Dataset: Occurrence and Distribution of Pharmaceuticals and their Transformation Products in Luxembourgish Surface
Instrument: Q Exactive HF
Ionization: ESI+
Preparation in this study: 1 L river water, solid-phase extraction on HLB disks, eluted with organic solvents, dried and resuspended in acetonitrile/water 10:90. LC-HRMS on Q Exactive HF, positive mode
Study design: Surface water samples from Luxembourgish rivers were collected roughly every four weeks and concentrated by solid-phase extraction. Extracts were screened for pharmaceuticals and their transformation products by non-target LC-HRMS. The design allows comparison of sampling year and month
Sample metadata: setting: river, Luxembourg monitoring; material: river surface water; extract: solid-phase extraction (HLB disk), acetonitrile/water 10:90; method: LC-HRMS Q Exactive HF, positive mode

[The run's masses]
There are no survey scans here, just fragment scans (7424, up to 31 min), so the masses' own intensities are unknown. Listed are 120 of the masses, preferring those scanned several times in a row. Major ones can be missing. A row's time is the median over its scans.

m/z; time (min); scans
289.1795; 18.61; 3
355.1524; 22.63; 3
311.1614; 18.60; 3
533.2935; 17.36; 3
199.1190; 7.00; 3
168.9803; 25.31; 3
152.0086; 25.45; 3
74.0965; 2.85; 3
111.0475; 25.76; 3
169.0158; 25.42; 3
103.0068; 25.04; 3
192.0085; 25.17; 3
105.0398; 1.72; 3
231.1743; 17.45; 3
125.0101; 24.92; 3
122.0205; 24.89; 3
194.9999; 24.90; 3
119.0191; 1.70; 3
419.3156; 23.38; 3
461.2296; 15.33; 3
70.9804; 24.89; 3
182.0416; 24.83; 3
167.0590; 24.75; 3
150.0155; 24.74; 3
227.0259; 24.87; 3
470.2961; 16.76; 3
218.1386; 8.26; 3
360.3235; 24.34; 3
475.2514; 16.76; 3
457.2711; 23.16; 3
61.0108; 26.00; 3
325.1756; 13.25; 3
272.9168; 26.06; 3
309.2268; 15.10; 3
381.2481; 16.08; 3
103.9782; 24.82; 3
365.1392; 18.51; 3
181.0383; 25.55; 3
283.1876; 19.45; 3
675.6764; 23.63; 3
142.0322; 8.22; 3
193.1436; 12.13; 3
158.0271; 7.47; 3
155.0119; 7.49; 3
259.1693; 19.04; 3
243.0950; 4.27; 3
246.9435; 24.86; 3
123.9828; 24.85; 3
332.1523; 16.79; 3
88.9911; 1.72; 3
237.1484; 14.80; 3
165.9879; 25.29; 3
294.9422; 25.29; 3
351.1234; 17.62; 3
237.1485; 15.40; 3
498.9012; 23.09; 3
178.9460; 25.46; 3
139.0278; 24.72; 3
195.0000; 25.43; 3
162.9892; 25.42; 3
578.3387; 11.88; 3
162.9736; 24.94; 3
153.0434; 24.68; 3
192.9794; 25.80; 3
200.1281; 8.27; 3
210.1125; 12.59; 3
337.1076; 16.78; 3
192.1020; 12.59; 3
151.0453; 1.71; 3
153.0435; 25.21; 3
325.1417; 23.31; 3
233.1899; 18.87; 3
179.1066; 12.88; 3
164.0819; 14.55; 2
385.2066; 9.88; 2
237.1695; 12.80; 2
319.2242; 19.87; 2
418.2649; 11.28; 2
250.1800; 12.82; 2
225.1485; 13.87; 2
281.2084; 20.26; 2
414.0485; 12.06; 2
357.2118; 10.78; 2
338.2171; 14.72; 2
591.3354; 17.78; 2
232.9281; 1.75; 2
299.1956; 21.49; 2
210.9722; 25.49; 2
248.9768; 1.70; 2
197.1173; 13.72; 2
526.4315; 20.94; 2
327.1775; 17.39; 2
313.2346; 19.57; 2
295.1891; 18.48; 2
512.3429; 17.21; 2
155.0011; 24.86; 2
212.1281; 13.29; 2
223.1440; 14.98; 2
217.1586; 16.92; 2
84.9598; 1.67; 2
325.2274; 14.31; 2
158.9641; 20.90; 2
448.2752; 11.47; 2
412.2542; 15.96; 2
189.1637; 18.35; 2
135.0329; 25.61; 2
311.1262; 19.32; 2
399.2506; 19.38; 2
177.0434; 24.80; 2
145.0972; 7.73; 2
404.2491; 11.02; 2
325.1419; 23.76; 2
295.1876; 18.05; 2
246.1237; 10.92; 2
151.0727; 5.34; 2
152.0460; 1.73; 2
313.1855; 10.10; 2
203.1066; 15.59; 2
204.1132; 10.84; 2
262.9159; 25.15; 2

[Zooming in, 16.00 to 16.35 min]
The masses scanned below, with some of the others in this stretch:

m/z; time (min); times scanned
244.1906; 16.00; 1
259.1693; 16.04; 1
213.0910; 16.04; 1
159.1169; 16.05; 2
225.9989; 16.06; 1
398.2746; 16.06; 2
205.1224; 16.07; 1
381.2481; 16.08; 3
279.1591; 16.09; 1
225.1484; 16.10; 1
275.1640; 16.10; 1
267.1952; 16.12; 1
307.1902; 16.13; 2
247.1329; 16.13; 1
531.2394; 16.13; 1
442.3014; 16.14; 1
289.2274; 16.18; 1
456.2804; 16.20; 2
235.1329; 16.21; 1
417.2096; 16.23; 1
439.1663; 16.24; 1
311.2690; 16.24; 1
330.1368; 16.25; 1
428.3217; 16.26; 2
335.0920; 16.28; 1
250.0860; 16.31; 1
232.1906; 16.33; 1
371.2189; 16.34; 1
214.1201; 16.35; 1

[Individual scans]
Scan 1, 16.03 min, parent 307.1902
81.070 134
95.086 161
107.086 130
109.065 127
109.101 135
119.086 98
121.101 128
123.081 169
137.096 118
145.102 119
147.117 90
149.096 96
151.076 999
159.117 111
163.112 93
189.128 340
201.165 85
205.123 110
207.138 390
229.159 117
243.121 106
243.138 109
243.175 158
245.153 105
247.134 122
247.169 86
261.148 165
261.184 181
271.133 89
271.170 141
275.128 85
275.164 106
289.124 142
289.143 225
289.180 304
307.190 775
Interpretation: The ion is C18H27O4+. (p = 0.98).
Assigned peaks: 307.190: C18H27O4+ (precursor); 289.180: C18H25O3+ (loss of H2O); 275.164: C17H23O3+ (loss of CH4O); 271.170: C18H23O2+ (loss of 2 H2O); 261.184: C17H25O2+ (loss of CH2O2); 261.148: C16H21O3+ (loss of C2H6O); 247.169: C16H23O2+ (loss of C2H4O2); 247.134: C15H19O3+ (loss of C3H8O); 245.153: C16H21O2+ (loss of C2H6O2); 243.175: C17H23O+ (loss of CH2O2 + H2O); 243.138: C16H19O2+; 229.159: C16H21O+ (loss of C2H6O3); 207.138: C13H19O2+ (loss of C5H8O2); 205.123: C13H17O2+ (loss of C5H10O2); 201.165: C15H21+ (loss of C3H6O4); 189.128: C13H17O+ (loss of C5H10O3); 163.112: C11H15O+ (loss of C7H12O3); 159.117: C12H15+ (loss of C6H12O4); 151.076: C9H11O2+ (loss of C9H16O2); 149.096: C10H13O+ (loss of C8H14O3); 147.117: C11H15+ (loss of C7H12O4); 145.102: C11H13+ (loss of C7H14O4); 137.096: C9H13O+ (loss of C9H14O3); 123.081: C8H11O+ (loss of C10H16O3); 121.101: C9H13+ (loss of C9H14O4); 119.086: C9H11+ (loss of C9H16O4); 109.101: C8H13+ (loss of C10H14O4); 109.065: C7H9O+ (loss of C11H18O3); 107.086: C8H11+; 95.086: C7H11+; 81.070: C6H9+

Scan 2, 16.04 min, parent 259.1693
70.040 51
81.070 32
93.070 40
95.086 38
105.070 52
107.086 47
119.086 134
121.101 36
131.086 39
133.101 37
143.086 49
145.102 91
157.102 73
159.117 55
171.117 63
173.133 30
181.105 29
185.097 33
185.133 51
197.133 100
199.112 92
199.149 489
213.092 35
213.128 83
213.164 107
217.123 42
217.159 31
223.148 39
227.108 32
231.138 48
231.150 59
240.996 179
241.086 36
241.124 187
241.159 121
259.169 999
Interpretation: The ion is C17H23O2+. (p = 0.99).
Assigned peaks: 259.169: C17H23O2+ (precursor); 241.159: C17H21O+ (loss of H2O); 231.138: C15H19O2+ (loss of C2H4); 223.148: C17H19+ (loss of 2 H2O); 217.159: C15H21O+ (loss of C2H2O); 217.123: C14H17O2+ (loss of C3H6); 213.164: C16H21+ (loss of CH2O2); 213.128: C15H17O+ (loss of C2H6O); 199.149: C15H19+ (loss of C2H4O2); 199.112: C14H15O+ (loss of C3H8O); 197.133: C15H17+ (loss of C2H6O2); 185.133: C14H17+ (loss of C3H6O2); 185.097: C13H13O+ (loss of C4H10O); 173.133: C13H17+ (loss of C4H6O2); 171.117: C13H15+ (loss of C4H8O2); 159.117: C12H15+ (loss of C5H8O2); 157.102: C12H13+ (loss of C5H10O2); 145.102: C11H13+ (loss of C6H10O2); 143.086: C11H11+ (loss of C6H12O2); 133.101: C10H13+ (loss of C7H10O2); 131.086: C10H11+ (loss of C7H12O2); 121.101: C9H13+ (loss of C8H10O2); 119.086: C9H11+ (loss of C8H12O2); 107.086: C8H11+ (loss of C9H12O2); 105.070: C8H9+ (loss of C9H14O2); 95.086: C7H11+ (loss of C10H12O2); 93.070: C7H9+ (loss of C10H14O2); 81.070: C6H9+ (loss of C11H14O2)

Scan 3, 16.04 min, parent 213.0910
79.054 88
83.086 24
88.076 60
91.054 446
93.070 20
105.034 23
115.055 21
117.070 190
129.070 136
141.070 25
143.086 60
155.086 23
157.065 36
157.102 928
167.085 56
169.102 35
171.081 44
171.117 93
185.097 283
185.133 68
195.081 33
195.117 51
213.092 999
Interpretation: The ion is C14H13O2+. (p = 0.92).
Assigned peaks: 213.092: C14H13O2+ (precursor); 185.097: C13H13O+ (loss of CO); 171.081: C12H11O+ (loss of C2H2O); 167.085: C13H11+ (loss of CH2O2); 157.102: C12H13+ (loss of C2O2); 143.086: C11H11+ (loss of C3H2O2); 129.070: C10H9+ (loss of C4H4O2); 117.070: C9H9+ (loss of C5H4O2); 91.054: C7H7+ (loss of C7H6O2); 79.054: C6H7+ (loss of C8H6O2)

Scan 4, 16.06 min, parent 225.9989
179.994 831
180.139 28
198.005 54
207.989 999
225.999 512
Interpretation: [M+H]+ of C9H7NO2S2, probably 2-(1,3-benzothiazol-2-ylsulfanyl)acetic acid, O=C(O)CSc1nc2ccccc2s1. (p = 0.79).
Assigned peaks: 225.999: C9H8NO2S2+ (precursor); 207.989: C9H6NOS2+ (loss of H2O); 198.005: C8H8NOS2+ (loss of CO); 179.994: C8H6NS2+ (loss of CH2O2)
Ranked candidates for C9H7NO2S2 [M+H]+: 2-(1,3-benzothiazol-2-ylsulfanyl)acetic acid, O=C(O)CSc1nc2ccccc2s1, p=0.79; none of these, p=0.21

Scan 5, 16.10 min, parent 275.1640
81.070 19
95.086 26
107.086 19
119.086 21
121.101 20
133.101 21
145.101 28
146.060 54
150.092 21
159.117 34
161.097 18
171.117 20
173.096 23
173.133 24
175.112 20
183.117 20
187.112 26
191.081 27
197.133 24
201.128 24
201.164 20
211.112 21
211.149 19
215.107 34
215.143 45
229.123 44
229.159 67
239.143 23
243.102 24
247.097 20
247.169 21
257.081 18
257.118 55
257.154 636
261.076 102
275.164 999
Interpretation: The ion is C17H23O3+. (p = 0.99).
Assigned peaks: 275.164: C17H23O3+ (precursor); 257.154: C17H21O2+ (loss of H2O); 229.159: C16H21O+ (loss of CH2O2); 229.123: C15H17O2+ (loss of C2H6O); 215.143: C15H19O+ (loss of C2H4O2); 215.107: C14H15O2+ (loss of C3H8O); 187.112: C13H15O+ (loss of C4H8O2); 159.117: C12H15+ (loss of C5H8O3); 145.101: C11H13+ (loss of C6H10O3); 95.086: C7H11+ (loss of C10H12O3)

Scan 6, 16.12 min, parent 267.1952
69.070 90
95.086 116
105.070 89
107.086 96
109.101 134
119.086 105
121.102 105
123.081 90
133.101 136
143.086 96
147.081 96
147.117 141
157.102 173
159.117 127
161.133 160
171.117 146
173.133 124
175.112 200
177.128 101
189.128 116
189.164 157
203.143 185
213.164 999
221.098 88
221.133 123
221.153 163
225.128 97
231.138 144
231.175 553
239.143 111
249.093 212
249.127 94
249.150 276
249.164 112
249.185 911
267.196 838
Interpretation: The ion is C16H27O3+. (p = 1.00).
Assigned peaks: 267.196: C16H27O3+ (precursor); 249.185: C16H25O2+ (loss of H2O); 231.175: C16H23O+ (loss of 2 H2O); 221.153: C14H21O2+ (loss of C2H6O); 213.164: C16H21+ (loss of 3 H2O); 203.143: C14H19O+; 189.164: C14H21+ (loss of C2H6O3); 189.128: C13H17O+; 177.128: C12H17O+ (loss of C4H10O2); 173.133: C13H17+; 171.117: C13H15+; 161.133: C12H17+ (loss of C4H10O3); 147.117: C11H15+ (loss of C5H12O3); 143.086: C11H11+; 133.101: C10H13+ (loss of C6H14O3); 123.081: C8H11O+ (loss of C8H16O2); 121.102: C9H13+ (loss of C7H14O3); 119.086: C9H11+ (loss of C7H16O3); 109.101: C8H13+ (loss of C8H14O3); 107.086: C8H11+ (loss of C8H16O3); 105.070: C8H9+ (loss of C8H18O3); 95.086: C7H11+ (loss of C9H16O3); 69.070: C5H9+ (loss of C11H18O3)

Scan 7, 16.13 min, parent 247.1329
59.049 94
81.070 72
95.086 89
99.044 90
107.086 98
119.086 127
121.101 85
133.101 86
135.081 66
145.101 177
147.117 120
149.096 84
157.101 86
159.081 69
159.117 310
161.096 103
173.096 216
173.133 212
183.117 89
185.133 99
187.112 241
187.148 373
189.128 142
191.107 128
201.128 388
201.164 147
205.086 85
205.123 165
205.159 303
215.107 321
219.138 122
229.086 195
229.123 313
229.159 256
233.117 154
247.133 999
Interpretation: The ion is C15H19O3+. (p = 1.00).
Assigned peaks: 247.133: C15H19O3+ (precursor); 233.117: C14H17O3+ (loss of CH2); 229.123: C15H17O2+ (loss of H2O); 219.138: C14H19O2+ (loss of CO); 215.107: C14H15O2+ (loss of CH4O); 205.123: C13H17O2+ (loss of C2H2O); 205.086: C12H13O3+ (loss of C3H6); 201.128: C14H17O+ (loss of CH2O2); 191.107: C12H15O2+ (loss of C3H4O); 189.128: C13H17O+ (loss of C2H2O2); 187.112: C13H15O+ (loss of C2H4O2); 185.133: C14H17+ (loss of CH2O3); 183.117: C14H15+ (loss of CH2O2 + H2O); 173.133: C13H17+ (loss of C2H2O3); 173.096: C12H13O+ (loss of C3H6O2); 161.096: C11H13O+ (loss of C4H6O2); 159.117: C12H15+ (loss of C3H4O3); 159.081: C11H11O+ (loss of C4H8O2); 157.101: C12H13+ (loss of C3H6O3); 149.096: C10H13O+ (loss of C5H6O2); 147.117: C11H15+ (loss of C4H4O3); 145.101: C11H13+ (loss of C4H6O3); 135.081: C9H11O+ (loss of C6H8O2); 133.101: C10H13+ (loss of C5H6O3); 121.101: C9H13+ (loss of C6H6O3); 119.086: C9H11+ (loss of C6H8O3); 107.086: C8H11+ (loss of C7H8O3); 99.044: C5H7O2+ (loss of C10H12O); 95.086: C7H11+ (loss of C8H8O3); 81.070: C6H9+ (loss of C9H10O3); 59.049: C3H7O+ (loss of C12H12O2)

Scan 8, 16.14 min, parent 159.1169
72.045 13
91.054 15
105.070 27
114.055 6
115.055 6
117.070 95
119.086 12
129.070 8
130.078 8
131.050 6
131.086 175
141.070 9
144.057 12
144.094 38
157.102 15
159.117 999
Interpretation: The ion is C12H15+. (p = 1.00).
Assigned peaks: 159.117: C12H15+ (precursor); 144.094: C11H12+•; 131.086: C10H11+ (loss of C2H4); 129.070: C10H9+ (loss of C2H6); 119.086: C9H11+ (loss of C3H4); 117.070: C9H9+ (loss of C3H6); 105.070: C8H9+ (loss of C4H6); 91.054: C7H7+ (loss of C5H8)

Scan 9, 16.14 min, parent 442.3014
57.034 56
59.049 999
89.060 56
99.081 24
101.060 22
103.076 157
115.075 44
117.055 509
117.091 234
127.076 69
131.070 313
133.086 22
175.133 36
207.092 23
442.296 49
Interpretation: C20H44NO9+; most likely C20H40O9 as [M+NH4]+. No structure assigned. (p = 0.94).
Assigned peaks: 131.070: C6H11O3+; 127.076: C7H11O2+; 117.091: C6H13O2+; 117.055: C5H9O3+; 115.075: C6H11O2+; 103.076: C5H11O2+; 89.060: C4H9O2+; 59.049: C3H7O+; 57.034: C3H5O+

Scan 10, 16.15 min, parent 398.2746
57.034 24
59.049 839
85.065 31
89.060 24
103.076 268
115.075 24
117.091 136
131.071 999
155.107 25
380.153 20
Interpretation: C18H40NO8+; most likely C18H36O8 as [M+NH4]+. No structure assigned. (p = 0.98).
Assigned peaks: 131.071: C6H11O3+; 117.091: C6H13O2+; 103.076: C5H11O2+; 59.049: C3H7O+
Ranked candidates for C18H36O8 [M+NH4]+: CC(O)COC(C)COC(C)COC(C)COC(C)COC(C)C(=O)O (in silico), p=0.20; CC(O)COC(C)COC(C)COC(C)C(=O)OC(C)COC(C)CO, p=0.03; none of these, p=0.77

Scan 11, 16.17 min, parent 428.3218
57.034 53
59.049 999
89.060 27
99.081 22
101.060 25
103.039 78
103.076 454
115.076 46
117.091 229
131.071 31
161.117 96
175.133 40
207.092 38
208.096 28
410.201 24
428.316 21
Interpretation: C20H46NO8+; most likely C20H42O8 as [M+NH4]+. No structure assigned. (p = 0.96). Likely class: Organooxygen compounds.
Assigned peaks: 175.133: C9H19O3+; 161.117: C8H17O3+; 117.091: C6H13O2+; 115.076: C6H11O2+; 103.076: C5H11O2+; 103.039: C4H7O3+; 59.049: C3H7O+; 57.034: C3H5O+
Ranked candidates for C20H42O8 [M+NH4]+: CC(O)COC(C)COC(C)COC(C)COC(C)COC(C)COCCO (in silico), p=0.13; CC(CO)OCC(C)OCC(C)OCC(C)OCC(C)OCC(C)OCCO (in silico), p=0.04; none of these, p=0.83

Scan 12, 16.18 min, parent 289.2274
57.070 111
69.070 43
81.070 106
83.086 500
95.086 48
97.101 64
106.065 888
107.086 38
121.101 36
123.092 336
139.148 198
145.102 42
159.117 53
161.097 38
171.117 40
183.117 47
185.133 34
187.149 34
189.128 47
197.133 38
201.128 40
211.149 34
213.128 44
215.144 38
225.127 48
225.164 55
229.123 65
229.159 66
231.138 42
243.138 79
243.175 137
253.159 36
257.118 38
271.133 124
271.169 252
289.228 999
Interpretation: Tentative composition C18H29N2O+. (p = 0.68).
Assigned peaks: 289.228: C18H29N2O+ (precursor); 243.175: C17H23O+ (loss of CH6N2); 229.159: C16H21O+ (loss of C2H8N2); 225.164: C17H21+; 215.144: C15H19O+ (loss of C3H10N2); 201.128: C14H17O+ (loss of C4H12N2); 197.133: C15H17+; 189.128: C13H17O+ (loss of C5H12N2); 171.117: C13H15+ (loss of C5H14N2O); 161.097: C11H13O+ (loss of C7H16N2); 159.117: C12H15+ (loss of C6H14N2O); 145.102: C11H13+ (loss of C7H16N2O); 139.148: C10H19+ (loss of C8H10N2O); 123.092: C7H11N2+ (loss of C11H18O); 121.101: C9H13+ (loss of C9H16N2O); 107.086: C8H11+ (loss of C10H18N2O); 106.065: C7H8N+ (loss of C11H21NO); 97.101: C7H13+ (loss of C11H16N2O); 95.086: C7H11+ (loss of C11H18N2O); 83.086: C6H11+; 81.070: C6H9+; 69.070: C5H9+; 57.070: C4H9+
Ranked candidates for C18H28N2O [M+H]+: CC1CCC(C(C)C)C(C(=O)NCCc2ccccn2)C1, p=0.43; none of these, p=0.57

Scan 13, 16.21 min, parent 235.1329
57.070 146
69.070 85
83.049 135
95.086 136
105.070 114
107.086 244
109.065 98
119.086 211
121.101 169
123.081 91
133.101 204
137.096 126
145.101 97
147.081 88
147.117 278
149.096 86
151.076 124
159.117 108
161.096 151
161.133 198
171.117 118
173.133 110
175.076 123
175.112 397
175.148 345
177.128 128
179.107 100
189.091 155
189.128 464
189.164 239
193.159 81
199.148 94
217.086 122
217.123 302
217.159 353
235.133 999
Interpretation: The ion is C14H19O3+. (p = 1.00).
Assigned peaks: 235.133: C14H19O3+ (precursor); 217.123: C14H17O2+ (loss of H2O); 189.128: C13H17O+ (loss of CH2O2); 189.091: C12H13O2+ (loss of C2H6O); 179.107: C11H15O2+ (loss of C3H4O); 177.128: C12H17O+ (loss of C2H2O2); 175.112: C12H15O+ (loss of C2H4O2); 175.076: C11H11O2+ (loss of C3H8O); 173.133: C13H17+ (loss of CH2O3); 171.117: C13H15+ (loss of CH2O2 + H2O); 161.133: C12H17+ (loss of C2H2O3); 161.096: C11H13O+ (loss of C3H6O2); 159.117: C12H15+ (loss of C2H4O3); 151.076: C9H11O2+ (loss of C5H8O); 149.096: C10H13O+ (loss of C4H6O2); 147.117: C11H15+ (loss of C3H4O3); 147.081: C10H11O+ (loss of C4H8O2); 145.101: C11H13+ (loss of C3H6O3); 137.096: C9H13O+ (loss of C5H6O2); 133.101: C10H13+ (loss of C4H6O3); 123.081: C8H11O+ (loss of C6H8O2); 121.101: C9H13+ (loss of C5H6O3); 119.086: C9H11+ (loss of C5H8O3); 109.065: C7H9O+ (loss of C7H10O2); 107.086: C8H11+ (loss of C6H8O3); 105.070: C8H9+ (loss of C6H10O3); 95.086: C7H11+ (loss of C7H8O3); 83.049: C5H7O+ (loss of C9H12O2); 69.070: C5H9+ (loss of C9H10O3); 57.070: C4H9+ (loss of C10H10O3)

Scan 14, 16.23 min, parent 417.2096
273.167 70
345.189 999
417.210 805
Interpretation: C18H34NaO9+; most likely C18H34O9 as [M+Na]+. No structure assigned. (p = 0.88).
Assigned peaks: 417.210: C18H34NaO9+ (precursor); 345.189: C15H30NaO7+ (loss of C3H4O2); 273.167: C12H26NaO5+ (loss of C6H8O4)
Ranked candidates for C18H34O9 [M+Na]+: C=CCOCCOCCOCCOCCOCCOCCOCCC(=O)O, p=0.18; none of these, p=0.82

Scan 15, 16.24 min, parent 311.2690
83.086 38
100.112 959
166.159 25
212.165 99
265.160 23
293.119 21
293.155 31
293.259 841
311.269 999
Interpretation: Tentatively 1,8-diazacycloicosane-9,20-dione, O=C1CCCCCCCCCCC(=O)NCCCCCCN1 (C18H34N2O2, [M+H]+). (p = 0.52).
Assigned peaks: 311.269: C18H35N2O2+ (precursor); 293.259: C18H33N2O+ (loss of H2O); 212.165: C12H22NO2+ (loss of C6H13N); 100.112: C6H14N+
Ranked candidates for C18H34N2O2 [M+H]+: 1,8-diazacycloicosane-9,20-dione, O=C1CCCCCCCCCCC(=O)NCCCCCCN1, p=0.52; none of these, p=0.48

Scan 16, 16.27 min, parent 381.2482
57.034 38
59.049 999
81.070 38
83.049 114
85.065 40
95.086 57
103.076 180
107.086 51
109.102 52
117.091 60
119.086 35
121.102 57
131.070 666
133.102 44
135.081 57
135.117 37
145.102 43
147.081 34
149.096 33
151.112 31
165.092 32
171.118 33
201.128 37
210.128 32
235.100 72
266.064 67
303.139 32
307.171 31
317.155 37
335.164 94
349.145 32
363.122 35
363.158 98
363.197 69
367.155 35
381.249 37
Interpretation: Elutes with scan 10, and together they fit one molecule, C18H36O8, as [M+NH4]+ there and [M+H]+ here. The ion is then C18H37O8+.
Assigned peaks: 381.249: C18H37O8+ (precursor); 145.102: C11H13+; 135.081: C9H11O+; 133.102: C10H13+; 131.070: C6H11O3+; 121.102: C9H13+; 117.091: C6H13O2+; 109.102: C8H13+; 107.086: C8H11+; 103.076: C5H11O2+; 95.086: C7H11+; 83.049: C5H7O+; 59.049: C3H7O+
Ranked candidates for C18H36O8 [M+H]+: CC(O)COC(C)COC(C)COC(C)COC(C)COC(C)C(=O)O (in silico), p=0.18; CC(O)COC(C)COC(C)COC(C)C(=O)OC(C)COC(C)CO, p=0.05; CC(O)COC(C)COC(C)COC(C)COC(C)COCCC(=O)O, p=0.03; none of these, p=0.74

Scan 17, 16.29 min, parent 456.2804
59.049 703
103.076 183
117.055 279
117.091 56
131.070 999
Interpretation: C20H42NO10+; most likely C20H38O10 as [M+NH4]+. No structure assigned. (p = 0.95).
Assigned peaks: 131.070: C6H11O3+; 117.091: C6H13O2+; 117.055: C5H9O3+; 103.076: C5H11O2+; 59.049: C3H7O+

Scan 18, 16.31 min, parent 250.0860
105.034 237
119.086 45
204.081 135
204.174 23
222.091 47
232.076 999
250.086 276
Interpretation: C16H12NO2+; most likely C16H11NO2 as [M+H]+. No structure assigned. (p = 0.97).
Assigned peaks: 250.086: C16H12NO2+ (precursor); 232.076: C16H10NO+ (loss of H2O); 222.091: C15H12NO+ (loss of CO); 204.081: C15H10N+ (loss of CH2O2); 105.034: C7H5O+ (loss of C9H7NO)
Ranked candidates for C16H11NO2 [M+H]+: 2-Cyano-3,3-diphenylacrylic acid, N#CC(C(=O)O)=C(c1ccccc1)c1ccccc1, p=0.41; none of these, p=0.59

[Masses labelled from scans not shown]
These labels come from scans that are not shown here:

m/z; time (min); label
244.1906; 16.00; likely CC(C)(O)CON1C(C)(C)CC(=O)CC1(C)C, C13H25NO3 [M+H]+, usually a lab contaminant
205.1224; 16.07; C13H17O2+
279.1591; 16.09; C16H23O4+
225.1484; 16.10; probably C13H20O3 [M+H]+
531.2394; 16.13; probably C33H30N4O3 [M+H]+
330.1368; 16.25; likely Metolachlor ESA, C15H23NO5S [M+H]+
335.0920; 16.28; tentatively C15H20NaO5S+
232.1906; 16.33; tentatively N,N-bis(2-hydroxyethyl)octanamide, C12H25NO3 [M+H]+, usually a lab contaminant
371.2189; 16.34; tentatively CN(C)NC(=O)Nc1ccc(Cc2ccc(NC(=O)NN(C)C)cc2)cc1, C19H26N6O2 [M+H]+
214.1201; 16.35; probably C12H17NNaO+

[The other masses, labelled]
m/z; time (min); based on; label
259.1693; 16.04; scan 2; C17H23O2+
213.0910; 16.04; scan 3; C14H13O2+
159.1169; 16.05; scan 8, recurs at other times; C12H15+ (perhaps background, or a peak's tail)
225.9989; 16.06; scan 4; likely 2-(1,3-benzothiazol-2-ylsulfanyl)acetic acid, C9H7NO2S2 [M+H]+, usually a lab contaminant
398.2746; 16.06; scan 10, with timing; probably [M+NH4]+ of the molecule that gives 381.2481 (C18H36O8)
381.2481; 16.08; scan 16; probably C18H36O8 [M+H]+
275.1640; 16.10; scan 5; C17H23O3+
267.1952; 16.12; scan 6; C16H27O3+
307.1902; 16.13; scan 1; C18H27O4+
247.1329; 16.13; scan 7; C15H19O3+
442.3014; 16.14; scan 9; probably C20H40O9 [M+NH4]+
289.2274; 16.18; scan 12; tentatively C18H29N2O+
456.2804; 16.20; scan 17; probably C20H38O10 [M+NH4]+
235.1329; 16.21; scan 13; C14H19O3+
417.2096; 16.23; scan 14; probably C18H34O9 [M+Na]+
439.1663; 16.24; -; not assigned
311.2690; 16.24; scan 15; tentatively 1,8-diazacycloicosane-9,20-dione, C18H34N2O2 [M+H]+, usually a lab contaminant
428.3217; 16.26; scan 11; probably C20H42O8 [M+NH4]+
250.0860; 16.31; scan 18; probably C16H11NO2 [M+H]+

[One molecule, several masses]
- At 16.08 min, 2 masses probably come from one molecule, C18H36O8: 381.2481 [M+H]+ and 398.2746 [M+NH4]+.